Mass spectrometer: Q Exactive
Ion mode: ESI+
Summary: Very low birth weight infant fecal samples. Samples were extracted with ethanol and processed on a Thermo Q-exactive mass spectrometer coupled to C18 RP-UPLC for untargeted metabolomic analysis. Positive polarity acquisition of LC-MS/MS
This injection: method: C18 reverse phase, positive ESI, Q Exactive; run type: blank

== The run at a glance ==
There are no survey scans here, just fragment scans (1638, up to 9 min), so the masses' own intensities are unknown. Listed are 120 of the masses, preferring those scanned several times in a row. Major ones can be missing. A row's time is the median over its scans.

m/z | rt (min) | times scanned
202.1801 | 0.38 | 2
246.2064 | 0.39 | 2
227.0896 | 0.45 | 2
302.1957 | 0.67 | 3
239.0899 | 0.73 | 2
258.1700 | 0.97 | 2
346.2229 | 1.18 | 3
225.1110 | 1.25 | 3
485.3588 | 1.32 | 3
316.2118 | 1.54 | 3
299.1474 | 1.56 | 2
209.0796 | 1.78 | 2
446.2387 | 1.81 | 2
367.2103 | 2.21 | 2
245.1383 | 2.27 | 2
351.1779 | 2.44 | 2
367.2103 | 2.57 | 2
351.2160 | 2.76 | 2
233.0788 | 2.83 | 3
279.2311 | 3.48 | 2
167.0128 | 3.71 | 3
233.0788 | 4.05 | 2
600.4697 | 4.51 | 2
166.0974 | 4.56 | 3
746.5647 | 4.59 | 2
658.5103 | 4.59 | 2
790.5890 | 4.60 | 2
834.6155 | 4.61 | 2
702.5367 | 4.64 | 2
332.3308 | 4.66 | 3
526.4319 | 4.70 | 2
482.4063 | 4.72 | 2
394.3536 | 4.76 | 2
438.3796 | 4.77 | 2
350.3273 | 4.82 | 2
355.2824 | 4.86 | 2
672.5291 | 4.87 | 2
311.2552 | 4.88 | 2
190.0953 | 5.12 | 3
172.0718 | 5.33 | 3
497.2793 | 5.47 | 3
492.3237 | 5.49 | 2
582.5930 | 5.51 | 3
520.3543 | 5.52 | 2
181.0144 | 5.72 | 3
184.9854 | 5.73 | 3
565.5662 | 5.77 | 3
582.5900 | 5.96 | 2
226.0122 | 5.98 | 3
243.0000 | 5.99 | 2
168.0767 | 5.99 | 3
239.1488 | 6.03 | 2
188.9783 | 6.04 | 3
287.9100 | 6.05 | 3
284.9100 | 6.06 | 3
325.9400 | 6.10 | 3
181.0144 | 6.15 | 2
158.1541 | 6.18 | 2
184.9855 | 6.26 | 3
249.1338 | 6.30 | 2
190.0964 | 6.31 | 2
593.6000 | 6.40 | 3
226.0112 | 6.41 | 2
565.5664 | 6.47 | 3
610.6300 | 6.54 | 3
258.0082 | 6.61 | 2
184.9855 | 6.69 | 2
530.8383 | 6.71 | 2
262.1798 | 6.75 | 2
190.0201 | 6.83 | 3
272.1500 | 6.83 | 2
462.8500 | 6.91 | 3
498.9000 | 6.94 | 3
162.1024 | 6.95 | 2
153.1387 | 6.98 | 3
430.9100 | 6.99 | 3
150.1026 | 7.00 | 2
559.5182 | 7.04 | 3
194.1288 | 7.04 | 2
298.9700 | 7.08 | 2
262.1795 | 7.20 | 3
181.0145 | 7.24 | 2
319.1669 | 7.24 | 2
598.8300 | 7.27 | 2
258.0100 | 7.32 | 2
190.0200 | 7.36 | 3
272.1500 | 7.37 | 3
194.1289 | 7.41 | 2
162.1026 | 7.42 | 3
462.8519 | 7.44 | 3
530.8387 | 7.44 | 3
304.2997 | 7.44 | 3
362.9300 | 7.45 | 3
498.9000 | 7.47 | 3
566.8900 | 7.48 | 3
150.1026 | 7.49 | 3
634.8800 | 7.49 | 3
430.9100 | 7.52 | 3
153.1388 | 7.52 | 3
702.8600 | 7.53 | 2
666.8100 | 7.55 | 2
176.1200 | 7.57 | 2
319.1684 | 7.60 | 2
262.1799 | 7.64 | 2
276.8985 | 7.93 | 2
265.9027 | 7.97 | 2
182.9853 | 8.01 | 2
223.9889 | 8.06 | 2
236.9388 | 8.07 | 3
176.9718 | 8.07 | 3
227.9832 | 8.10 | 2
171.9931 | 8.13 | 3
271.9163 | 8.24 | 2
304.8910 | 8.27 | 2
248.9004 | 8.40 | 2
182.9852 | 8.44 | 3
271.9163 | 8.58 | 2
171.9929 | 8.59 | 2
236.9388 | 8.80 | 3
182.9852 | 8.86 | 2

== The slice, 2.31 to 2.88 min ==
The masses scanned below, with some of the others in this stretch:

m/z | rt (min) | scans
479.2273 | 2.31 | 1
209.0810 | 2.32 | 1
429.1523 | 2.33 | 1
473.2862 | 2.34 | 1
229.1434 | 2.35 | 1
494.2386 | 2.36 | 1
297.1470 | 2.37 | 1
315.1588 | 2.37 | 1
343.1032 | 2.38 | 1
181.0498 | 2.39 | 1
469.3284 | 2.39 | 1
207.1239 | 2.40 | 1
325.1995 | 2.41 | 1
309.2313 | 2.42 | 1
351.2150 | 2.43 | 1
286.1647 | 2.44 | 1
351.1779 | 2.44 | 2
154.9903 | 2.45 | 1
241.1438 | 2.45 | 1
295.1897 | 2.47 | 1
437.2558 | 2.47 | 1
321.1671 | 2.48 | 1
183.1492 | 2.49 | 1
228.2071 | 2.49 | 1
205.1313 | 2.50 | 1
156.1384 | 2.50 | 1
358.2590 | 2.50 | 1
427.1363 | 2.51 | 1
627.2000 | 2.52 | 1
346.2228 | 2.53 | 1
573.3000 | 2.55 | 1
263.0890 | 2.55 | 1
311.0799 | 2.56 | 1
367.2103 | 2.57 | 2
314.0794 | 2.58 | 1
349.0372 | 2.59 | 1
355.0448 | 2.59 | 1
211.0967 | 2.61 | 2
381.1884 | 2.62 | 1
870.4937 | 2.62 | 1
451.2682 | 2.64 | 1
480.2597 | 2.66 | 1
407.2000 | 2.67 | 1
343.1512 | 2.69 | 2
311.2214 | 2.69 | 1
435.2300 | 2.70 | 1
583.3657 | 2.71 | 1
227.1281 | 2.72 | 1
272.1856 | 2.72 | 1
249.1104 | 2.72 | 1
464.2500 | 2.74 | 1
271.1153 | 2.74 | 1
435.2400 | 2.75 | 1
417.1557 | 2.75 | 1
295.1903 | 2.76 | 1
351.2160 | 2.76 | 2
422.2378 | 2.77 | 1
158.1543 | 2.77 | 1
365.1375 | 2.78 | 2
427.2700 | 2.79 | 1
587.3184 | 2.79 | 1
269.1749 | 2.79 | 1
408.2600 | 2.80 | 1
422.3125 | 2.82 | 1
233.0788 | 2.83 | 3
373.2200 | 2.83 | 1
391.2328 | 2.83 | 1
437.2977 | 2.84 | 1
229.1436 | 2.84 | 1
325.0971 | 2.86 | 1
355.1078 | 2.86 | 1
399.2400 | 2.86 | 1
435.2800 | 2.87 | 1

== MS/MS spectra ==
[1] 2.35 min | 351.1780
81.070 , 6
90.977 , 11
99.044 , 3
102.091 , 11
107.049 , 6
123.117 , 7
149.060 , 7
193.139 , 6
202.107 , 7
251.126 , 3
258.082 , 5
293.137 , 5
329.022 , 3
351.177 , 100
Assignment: By mass alone: 123.117 C9H15+, 81.070 C6H9+. Formula: undetermined. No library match.

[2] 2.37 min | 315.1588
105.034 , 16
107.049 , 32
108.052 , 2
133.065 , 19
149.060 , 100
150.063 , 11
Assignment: Likely Platyphyllonol, O=C(CCc1ccc(O)cc1)CC(O)CCc1ccc(O)cc1 or a close isomer (C19H22O4, [M+H]+).
Chance of each structure for C19H22O4 [M+H]+: Platyphyllonol, O=C(CCc1ccc(O)cc1)CC(O)CCc1ccc(O)cc1, p=0.36; other, p=0.64
Peak formulas, by exact mass: 105.034 = C7H5O+; 107.049 = C7H7O+; 133.065 = C9H9O+; 149.060 = C9H9O2+

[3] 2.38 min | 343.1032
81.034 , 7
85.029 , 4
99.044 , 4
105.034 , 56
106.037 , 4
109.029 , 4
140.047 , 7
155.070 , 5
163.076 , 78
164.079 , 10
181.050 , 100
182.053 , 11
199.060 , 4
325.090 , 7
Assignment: Tentatively COc1cc(C(=O)OCC2OC(O)C(O)C(O)C2O)cc(OC)c1O or a related isomer (C15H20O10, [M+H-H2O]+).
Peak formulas, by exact mass: 81.034 = C5H5O+; 85.029 = C4H5O2+; 105.034 = C7H5O+; 109.029 = C6H5O2+; 155.070 = C8H11O3+; 163.076 = C10H11O2+; 181.050 = C9H9O4+; 199.060 = C9H11O5+; 325.090 = C15H17O8+ (loss of H2O)

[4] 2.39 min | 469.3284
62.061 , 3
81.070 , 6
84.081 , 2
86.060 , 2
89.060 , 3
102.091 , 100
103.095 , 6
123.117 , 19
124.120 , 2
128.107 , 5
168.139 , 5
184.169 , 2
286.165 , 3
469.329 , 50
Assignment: Best ion formula, uncertain: C25H45N2O6+.
Peak formulas, by exact mass: 81.070 = C6H9+; 102.091 = C5H12NO+; 123.117 = C9H15+; 128.107 = C7H14NO+; 168.139 = C10H18NO+; 469.329 = C25H45N2O6+ (precursor)

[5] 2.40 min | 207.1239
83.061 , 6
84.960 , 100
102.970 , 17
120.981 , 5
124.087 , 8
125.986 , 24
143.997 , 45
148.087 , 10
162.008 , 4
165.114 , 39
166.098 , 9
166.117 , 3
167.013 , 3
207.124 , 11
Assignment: Best ion formula, uncertain: C10H15N4O+. The call may need more than this one scan. Some main peaks are unassigned, so the spectrum may be mixed.

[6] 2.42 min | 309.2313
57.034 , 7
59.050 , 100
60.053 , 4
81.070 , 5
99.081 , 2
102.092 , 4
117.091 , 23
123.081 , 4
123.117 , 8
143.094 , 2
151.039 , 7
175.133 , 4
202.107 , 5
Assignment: By mass alone: 123.117 C9H15+, 59.050 C3H7O+, 57.034 C3H5O+. Formula: undetermined. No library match.

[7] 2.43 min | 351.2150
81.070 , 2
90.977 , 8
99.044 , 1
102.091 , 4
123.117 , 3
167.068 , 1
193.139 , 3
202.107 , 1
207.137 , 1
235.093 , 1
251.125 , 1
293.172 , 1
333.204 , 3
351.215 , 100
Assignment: Best ion formula, uncertain: C20H31O5+. This scan alone may not settle the call.

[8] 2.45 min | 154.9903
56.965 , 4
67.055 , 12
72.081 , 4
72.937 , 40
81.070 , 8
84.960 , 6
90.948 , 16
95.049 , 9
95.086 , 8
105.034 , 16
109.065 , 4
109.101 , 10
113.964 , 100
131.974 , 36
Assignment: Likely inorganic or metal-containing ion.

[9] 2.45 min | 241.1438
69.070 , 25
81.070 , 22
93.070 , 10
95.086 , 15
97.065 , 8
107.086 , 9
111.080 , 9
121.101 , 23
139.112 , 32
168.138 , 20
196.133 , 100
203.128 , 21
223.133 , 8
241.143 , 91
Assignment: Ion formula C13H21O4+; adduct and structure open. This scan alone may not settle the call.
Chance of each structure for C13H20O4 [M+H]+: tridecane-2,5,8,11-tetrone, CCC(=O)CCC(=O)CCC(=O)CCC(C)=O, p=0.09; tridecane-2,5,8,12-tetrone, CC(=O)CCCC(=O)CCC(=O)CCC(C)=O, p=0.05; tridecane-2,5,9,12-tetrone, CC(=O)CCC(=O)CCCC(=O)CCC(C)=O, p=0.05; other, p=0.81
Peak formulas, by exact mass: 69.070 = C5H9+; 81.070 = C6H9+; 93.070 = C7H9+; 95.086 = C7H11+; 97.065 = C6H9O+; 107.086 = C8H11+; 111.080 = C7H11O+; 121.101 = C9H13+; 139.112 = C9H15O+; 203.128 = C10H19O4+ (loss of C3H2); 223.133 = C13H19O3+ (loss of H2O); 241.143 = C13H21O4+ (precursor)

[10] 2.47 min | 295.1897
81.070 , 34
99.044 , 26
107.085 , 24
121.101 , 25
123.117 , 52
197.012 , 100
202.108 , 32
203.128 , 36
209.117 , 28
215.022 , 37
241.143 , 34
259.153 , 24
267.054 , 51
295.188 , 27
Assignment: Likely formula C17H26O4 ([M+H]+, ion C17H27O4+). This scan alone may not settle the call.
Peak formulas, by exact mass: 81.070 = C6H9+; 99.044 = C5H7O2+; 107.085 = C8H11+; 121.101 = C9H13+; 123.117 = C9H15+; 203.128 = C10H19O4+ (loss of C7H8); 209.117 = C12H17O3+ (loss of C5H10O); 241.143 = C13H21O4+ (loss of C4H6); 295.188 = C17H27O4+ (precursor)

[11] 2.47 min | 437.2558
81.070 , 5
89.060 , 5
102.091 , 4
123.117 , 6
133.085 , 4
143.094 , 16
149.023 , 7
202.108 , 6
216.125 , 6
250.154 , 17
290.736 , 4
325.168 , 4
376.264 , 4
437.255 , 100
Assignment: By mass alone: 123.117 C9H15+, 89.060 C4H9O2+, 81.070 C6H9+. Often a marker: 89.060 (polyethylene glycol unit); isomers are possible. Formula: undetermined. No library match.

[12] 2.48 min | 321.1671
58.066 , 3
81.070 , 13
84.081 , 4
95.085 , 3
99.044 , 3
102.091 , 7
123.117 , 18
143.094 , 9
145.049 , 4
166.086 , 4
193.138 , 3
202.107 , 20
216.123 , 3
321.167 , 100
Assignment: By mass alone: 123.117 C9H15+, 95.085 C7H11+, 84.081 C5H10N+, 81.070 C6H9+, 58.066 C3H8N+. Often a marker: 84.081 (lysine or pipecolate immonium); isomers are possible. Formula: undetermined. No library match.

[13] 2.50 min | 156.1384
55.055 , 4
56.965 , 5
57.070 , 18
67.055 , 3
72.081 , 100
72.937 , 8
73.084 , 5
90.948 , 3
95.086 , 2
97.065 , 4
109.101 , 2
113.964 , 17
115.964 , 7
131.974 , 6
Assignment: Ion formula C9H18NO+; adduct and structure open.
Peak formulas, by exact mass: 57.070 = C4H9+ (loss of C5H9NO); 72.081 = C4H10N+ (loss of C5H8O)

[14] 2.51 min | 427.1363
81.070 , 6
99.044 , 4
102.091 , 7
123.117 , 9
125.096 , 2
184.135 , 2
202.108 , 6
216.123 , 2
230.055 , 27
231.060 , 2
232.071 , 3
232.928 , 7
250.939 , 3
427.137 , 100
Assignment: Likely formula C21H24O8 ([M+Na]+, ion C21H24NaO8+).
Peak formulas, by exact mass: 81.070 = C6H9+; 99.044 = C5H7O2+; 123.117 = C9H15+; 125.096 = C8H13O+; 230.055 = C11H11NaO4+•; 232.071 = C11H13NaO4+•; 427.137 = C21H24NaO8+ (precursor)

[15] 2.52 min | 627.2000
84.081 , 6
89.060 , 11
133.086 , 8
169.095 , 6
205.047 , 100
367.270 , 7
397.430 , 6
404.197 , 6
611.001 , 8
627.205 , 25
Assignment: By mass alone: 89.060 C4H9O2+, 84.081 C5H10N+. Formula: undetermined. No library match.

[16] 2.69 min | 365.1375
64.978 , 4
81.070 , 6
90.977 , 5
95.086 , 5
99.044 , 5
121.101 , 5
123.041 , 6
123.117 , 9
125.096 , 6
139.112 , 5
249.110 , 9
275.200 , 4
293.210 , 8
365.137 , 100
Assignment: Best ion formula, uncertain: C20H22NaO5+. This scan alone may not settle the call.
Peak formulas, by exact mass: 81.070 = C6H9+; 95.086 = C7H11+; 99.044 = C5H7O2+; 121.101 = C9H13+; 123.041 = C5H8NaO2+; 123.117 = C9H15+; 125.096 = C8H13O+; 139.112 = C9H15O+; 249.110 = C12H18NaO4+; 365.137 = C20H22NaO5+ (precursor)

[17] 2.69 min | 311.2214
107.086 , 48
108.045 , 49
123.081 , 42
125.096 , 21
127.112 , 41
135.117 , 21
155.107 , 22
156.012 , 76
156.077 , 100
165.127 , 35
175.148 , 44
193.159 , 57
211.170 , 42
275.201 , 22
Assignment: Best ion formula, uncertain: C18H31O4+.
Peak formulas, by exact mass: 107.086 = C8H11+; 123.081 = C8H11O+; 125.096 = C8H13O+; 127.112 = C8H15O+; 135.117 = C10H15+; 155.107 = C9H15O2+; 165.127 = C11H17O+; 175.148 = C13H19+; 193.159 = C13H21O+; 211.170 = C13H23O2+; 275.201 = C18H27O2+ (loss of 2 H2O)

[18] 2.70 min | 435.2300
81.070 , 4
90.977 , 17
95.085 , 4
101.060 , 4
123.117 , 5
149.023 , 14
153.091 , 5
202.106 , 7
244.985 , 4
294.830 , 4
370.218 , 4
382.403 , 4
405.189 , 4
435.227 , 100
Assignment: Best ion formula, uncertain: C26H36KO3+. This ion alone may not settle the call.

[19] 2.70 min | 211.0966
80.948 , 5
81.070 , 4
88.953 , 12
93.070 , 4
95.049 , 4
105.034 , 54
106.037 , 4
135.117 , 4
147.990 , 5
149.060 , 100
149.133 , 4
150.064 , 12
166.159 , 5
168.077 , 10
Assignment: [M+H]+ of C11H14O4; best candidate, uncertain: 2-(2-Hydroxyethoxy)ethyl benzoate, O=C(OCCOCCO)c1ccccc1.
Chance of each structure for C11H14O4 [M+H]+: 2-(2-Hydroxyethoxy)ethyl benzoate, O=C(OCCOCCO)c1ccccc1, p=0.56; other, p=0.44
Peak formulas, by exact mass: 81.070 = C6H9+; 95.049 = C6H7O+; 105.034 = C7H5O+; 149.060 = C9H9O2+ (loss of C2H6O2)

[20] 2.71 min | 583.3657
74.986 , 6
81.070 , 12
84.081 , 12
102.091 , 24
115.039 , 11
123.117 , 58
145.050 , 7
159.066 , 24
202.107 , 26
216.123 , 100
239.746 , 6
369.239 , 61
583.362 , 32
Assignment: By mass alone: 123.117 C9H15+, 115.039 C5H7O3+, 84.081 C5H10N+, 81.070 C6H9+. Formula: undetermined. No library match.

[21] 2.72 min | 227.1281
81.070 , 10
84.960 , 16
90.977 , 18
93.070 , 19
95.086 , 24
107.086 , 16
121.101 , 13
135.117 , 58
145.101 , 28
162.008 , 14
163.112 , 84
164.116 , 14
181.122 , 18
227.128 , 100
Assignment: Likely formula C12H18O4 ([M+H]+, ion C12H19O4+).
Peak formulas, by exact mass: 81.070 = C6H9+; 93.070 = C7H9+; 95.086 = C7H11+; 107.086 = C8H11+; 121.101 = C9H13+; 135.117 = C10H15+ (loss of C2H4O4); 145.101 = C11H13+; 163.112 = C11H15O+ (loss of CH2O2 + H2O); 181.122 = C11H17O2+ (loss of CH2O2); 227.128 = C12H19O4+ (precursor)

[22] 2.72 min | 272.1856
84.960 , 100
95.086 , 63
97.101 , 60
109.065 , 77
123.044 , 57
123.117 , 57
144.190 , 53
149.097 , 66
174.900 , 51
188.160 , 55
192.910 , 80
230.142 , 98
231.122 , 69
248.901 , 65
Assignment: Best ion formula, uncertain: C14H26NO4+.

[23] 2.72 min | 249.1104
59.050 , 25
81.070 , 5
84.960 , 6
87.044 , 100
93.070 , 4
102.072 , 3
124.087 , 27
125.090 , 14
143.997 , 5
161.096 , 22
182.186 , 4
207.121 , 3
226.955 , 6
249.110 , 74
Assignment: Elutes with scan 21, and together they fit one molecule, C12H18O4, as [M+H]+ there and [M+Na]+ here. The ion is then C12H18NaO4+.
Peak formulas, by exact mass: 59.050 = C3H7O+; 81.070 = C6H9+; 87.044 = C4H7O2+; 161.096 = C11H13O+; 249.110 = C12H18NaO4+ (precursor)

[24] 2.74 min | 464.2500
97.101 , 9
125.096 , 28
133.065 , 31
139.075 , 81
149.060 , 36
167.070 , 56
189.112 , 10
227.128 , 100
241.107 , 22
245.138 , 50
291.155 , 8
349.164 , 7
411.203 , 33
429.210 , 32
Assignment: Best ion formula, uncertain: C21H38NO10+.
Peak formulas, by exact mass: 97.101 = C7H13+; 125.096 = C8H13O+; 133.065 = C9H9O+; 139.075 = C8H11O2+; 149.060 = C9H9O2+; 167.070 = C9H11O3+; 189.112 = C9H17O4+; 227.128 = C12H19O4+; 241.107 = C12H17O5+; 245.138 = C12H21O5+; 349.164 = C19H25O6+; 411.203 = C21H31O8+ (loss of 2 H2O + NH3); 429.210 = C21H33O9+ (loss of H2O + NH3)

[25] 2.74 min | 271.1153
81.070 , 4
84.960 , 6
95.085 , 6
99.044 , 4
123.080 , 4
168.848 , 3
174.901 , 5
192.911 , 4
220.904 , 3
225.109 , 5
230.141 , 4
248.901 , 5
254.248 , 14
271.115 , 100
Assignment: Ion formula C11H20NaO6+; adduct and structure open. This ion alone may not settle the call.

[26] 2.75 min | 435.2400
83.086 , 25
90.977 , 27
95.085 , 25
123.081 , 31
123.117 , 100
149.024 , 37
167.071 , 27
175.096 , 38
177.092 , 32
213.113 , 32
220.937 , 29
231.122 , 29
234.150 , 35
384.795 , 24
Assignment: By mass alone: 123.117 C9H15+, 123.081 C8H11O+, 95.085 C7H11+, 83.086 C6H11+. Formula: undetermined. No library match.

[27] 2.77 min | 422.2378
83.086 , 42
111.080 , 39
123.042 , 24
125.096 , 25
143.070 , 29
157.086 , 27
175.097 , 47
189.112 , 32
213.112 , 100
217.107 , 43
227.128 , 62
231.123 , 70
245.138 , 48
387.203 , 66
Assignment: Best ion formula, uncertain: C19H36NO9+.
Peak formulas, by exact mass: 83.086 = C6H11+; 111.080 = C7H11O+; 125.096 = C8H13O+; 143.070 = C7H11O3+; 157.086 = C8H13O3+; 175.097 = C8H15O4+; 189.112 = C9H17O4+; 213.112 = C11H17O4+; 217.107 = C10H17O5+; 227.128 = C12H19O4+; 231.123 = C11H19O5+; 245.138 = C12H21O5+; 387.203 = C19H31O8+ (loss of H2O + NH3)

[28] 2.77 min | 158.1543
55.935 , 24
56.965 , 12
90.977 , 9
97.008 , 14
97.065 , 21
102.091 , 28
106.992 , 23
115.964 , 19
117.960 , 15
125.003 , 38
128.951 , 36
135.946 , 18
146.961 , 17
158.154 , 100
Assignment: Best ion formula, uncertain: C9H20NO+. Some main peaks are unassigned, so the spectrum may be mixed.

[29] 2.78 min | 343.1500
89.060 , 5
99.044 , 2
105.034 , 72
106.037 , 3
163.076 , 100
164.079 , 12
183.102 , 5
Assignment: Best ion formula, uncertain: C18H24NaO5+. This ion alone may not settle the call.
Peak formulas, by exact mass: 105.034 = C7H5O+; 163.076 = C10H11O2+; 183.102 = C10H15O3+

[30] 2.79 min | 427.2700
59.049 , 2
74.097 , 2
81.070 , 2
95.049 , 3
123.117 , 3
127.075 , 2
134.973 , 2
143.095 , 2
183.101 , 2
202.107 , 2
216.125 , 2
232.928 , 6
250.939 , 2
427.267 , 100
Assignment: By mass alone: 123.117 C9H15+, 81.070 C6H9+, 74.097 C4H12N+, 59.049 C3H7O+. Formula: undetermined. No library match.

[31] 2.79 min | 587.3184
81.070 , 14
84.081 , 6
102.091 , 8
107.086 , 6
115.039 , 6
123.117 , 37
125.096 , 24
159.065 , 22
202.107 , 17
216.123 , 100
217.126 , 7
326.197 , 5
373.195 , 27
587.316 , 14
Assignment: By mass alone: 123.117 C9H15+, 115.039 C5H7O3+, 107.086 C8H11+, 84.081 C5H10N+, 81.070 C6H9+. Formula: undetermined. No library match.

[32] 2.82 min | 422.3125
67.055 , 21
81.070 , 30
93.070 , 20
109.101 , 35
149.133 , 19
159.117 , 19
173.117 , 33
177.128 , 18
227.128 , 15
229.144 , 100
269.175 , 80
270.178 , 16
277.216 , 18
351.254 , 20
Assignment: Likely the lipid MG 18:1;O3 (C21H40O7, [M+NH4]+).
Peak formulas, by exact mass: 67.055 = C5H7+; 81.070 = C6H9+; 93.070 = C7H9+; 109.101 = C8H13+; 149.133 = C11H17+; 159.117 = C12H15+; 173.117 = C9H17O3+; 177.128 = C12H17O+; 227.128 = C12H19O4+; 229.144 = C12H21O4+; 277.216 = C18H29O2+; 351.254 = C21H35O4+

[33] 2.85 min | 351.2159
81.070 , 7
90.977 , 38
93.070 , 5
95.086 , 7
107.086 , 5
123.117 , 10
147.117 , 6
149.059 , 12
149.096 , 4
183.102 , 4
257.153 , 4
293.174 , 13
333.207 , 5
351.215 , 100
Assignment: Best ion formula, uncertain: C20H31O5+.
Peak formulas, by exact mass: 81.070 = C6H9+; 93.070 = C7H9+; 95.086 = C7H11+; 107.086 = C8H11+; 123.117 = C9H15+; 147.117 = C11H15+; 149.059 = C9H9O2+; 149.096 = C10H13O+; 183.102 = C10H15O3+; 257.153 = C17H21O2+; 293.174 = C17H25O4+ (loss of C3H6O); 333.207 = C20H29O4+ (loss of H2O); 351.215 = C20H31O5+ (precursor)

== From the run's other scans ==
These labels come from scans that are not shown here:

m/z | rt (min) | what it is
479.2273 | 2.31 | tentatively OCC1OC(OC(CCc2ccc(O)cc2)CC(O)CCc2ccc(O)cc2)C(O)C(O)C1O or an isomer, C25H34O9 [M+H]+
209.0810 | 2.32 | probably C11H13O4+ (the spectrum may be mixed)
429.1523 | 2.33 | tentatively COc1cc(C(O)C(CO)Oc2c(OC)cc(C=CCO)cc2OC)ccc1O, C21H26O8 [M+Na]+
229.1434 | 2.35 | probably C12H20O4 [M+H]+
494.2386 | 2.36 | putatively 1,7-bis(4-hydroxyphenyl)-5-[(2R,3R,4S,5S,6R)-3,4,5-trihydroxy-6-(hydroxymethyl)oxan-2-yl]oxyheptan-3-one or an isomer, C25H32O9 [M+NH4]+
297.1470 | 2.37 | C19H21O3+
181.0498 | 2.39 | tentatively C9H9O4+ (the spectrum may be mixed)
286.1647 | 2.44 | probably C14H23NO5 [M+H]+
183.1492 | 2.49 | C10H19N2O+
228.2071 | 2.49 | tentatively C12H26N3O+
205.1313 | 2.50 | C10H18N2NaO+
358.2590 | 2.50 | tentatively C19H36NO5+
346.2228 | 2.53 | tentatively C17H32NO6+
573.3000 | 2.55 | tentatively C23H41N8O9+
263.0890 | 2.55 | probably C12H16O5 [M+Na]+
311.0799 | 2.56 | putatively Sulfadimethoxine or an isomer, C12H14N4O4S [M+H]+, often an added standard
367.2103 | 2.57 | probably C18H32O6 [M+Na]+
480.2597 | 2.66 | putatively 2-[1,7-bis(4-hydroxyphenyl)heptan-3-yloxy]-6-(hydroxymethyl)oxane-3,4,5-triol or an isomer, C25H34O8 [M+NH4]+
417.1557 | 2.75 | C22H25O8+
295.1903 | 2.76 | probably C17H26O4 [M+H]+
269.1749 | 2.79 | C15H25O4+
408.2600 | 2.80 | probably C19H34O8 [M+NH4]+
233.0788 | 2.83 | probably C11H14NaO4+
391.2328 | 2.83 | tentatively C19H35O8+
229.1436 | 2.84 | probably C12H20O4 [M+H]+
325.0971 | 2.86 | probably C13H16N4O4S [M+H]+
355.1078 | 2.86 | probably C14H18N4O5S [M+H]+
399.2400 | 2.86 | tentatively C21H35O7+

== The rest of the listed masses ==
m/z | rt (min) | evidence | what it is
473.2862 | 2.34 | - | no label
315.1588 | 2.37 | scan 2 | likely Platyphyllonol or an isomer, C19H22O4 [M+H]+
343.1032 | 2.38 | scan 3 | tentatively COc1cc(C(=O)OCC2OC(O)C(O)C(O)C2O)cc(OC)c1O or an isomer, C15H20O10 [M+H-H2O]+
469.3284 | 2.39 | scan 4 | tentatively C25H45N2O6+
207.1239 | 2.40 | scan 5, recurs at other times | tentatively C10H15N4O+ (the spectrum may be mixed) (perhaps background, or a peak's tail)
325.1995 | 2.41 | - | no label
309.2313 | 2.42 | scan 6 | no label
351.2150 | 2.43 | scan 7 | tentatively C20H31O5+
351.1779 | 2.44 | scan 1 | no label
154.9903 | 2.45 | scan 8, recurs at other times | probably an inorganic or metal-containing ion (perhaps background, or a peak's tail)
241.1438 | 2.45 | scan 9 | probably C13H21O4+
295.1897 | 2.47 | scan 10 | probably C17H26O4 [M+H]+
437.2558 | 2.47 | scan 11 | no label
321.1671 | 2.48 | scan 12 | no label
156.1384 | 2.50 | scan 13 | C9H18NO+
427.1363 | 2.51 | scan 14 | probably C21H24O8 [M+Na]+
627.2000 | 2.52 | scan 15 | no label
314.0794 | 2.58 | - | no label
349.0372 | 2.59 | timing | probably [M+K]+ of the molecule that gives 311.0799 (putatively Sulfadimethoxine or an isomer), often an added standard
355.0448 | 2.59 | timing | probably [M+2Na-H]+ of the molecule that gives 311.0799 (putatively Sulfadimethoxine or an isomer), often an added standard
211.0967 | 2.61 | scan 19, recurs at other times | tentatively 2-(2-Hydroxyethoxy)ethyl benzoate, C11H14O4 [M+H]+, usually a lab contaminant (perhaps background, or a peak's tail)
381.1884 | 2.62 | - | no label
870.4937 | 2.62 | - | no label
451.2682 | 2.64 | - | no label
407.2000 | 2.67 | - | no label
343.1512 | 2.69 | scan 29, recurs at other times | tentatively C18H24NaO5+ (perhaps background, or a peak's tail)
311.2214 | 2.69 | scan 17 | tentatively C18H31O4+
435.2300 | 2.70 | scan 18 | tentatively C26H36KO3+
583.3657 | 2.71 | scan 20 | no label
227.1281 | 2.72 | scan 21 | probably C12H18O4 [M+H]+
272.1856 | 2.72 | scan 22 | tentatively C14H26NO4+
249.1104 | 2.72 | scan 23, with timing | probably [M+Na]+ of the molecule that gives 227.1281 (C12H18O4)
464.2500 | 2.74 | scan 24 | tentatively C21H38NO10+
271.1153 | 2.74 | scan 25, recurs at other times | probably C11H20NaO6+ (perhaps background, or a peak's tail)
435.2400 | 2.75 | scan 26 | no label
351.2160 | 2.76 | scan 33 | tentatively C20H31O5+
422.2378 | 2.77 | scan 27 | tentatively C19H36NO9+
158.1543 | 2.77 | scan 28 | tentatively C9H20NO+ (the spectrum may be mixed)
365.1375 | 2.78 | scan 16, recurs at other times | tentatively C20H22NaO5+ (perhaps background, or a peak's tail)
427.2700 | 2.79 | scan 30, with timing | probably [M+Na]+ of the molecule that gives 422.3125 (likely MG 18:1;O3)
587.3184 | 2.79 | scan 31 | no label
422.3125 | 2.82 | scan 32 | likely MG 18:1;O3, C21H40O7 [M+NH4]+
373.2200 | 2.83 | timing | probably [M+H-H2O]+ of the molecule that gives 408.2600 (C19H34O8)
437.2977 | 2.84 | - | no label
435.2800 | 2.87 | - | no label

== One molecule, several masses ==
- At 2.56 min, 3 masses probably come from one molecule, putatively Sulfadimethoxine or an isomer (C12H14N4O4S), often an added standard: 311.0799 [M+H]+, 349.0372 [M+K]+ and 355.0448 [M+2Na-H]+.
- At 2.72 min, 2 masses probably come from one molecule, C12H18O4: 227.1281 [M+H]+ and 249.1104 [M+Na]+.
- At 2.80 min, 2 masses probably come from one molecule, C19H34O8: 408.2600 [M+NH4]+ and 373.2200 [M+H-H2O]+.
- At 2.82 min, 2 masses probably come from one molecule, likely MG 18:1;O3 (C21H40O7): 422.3125 [M+NH4]+ and 427.2700 [M+Na]+.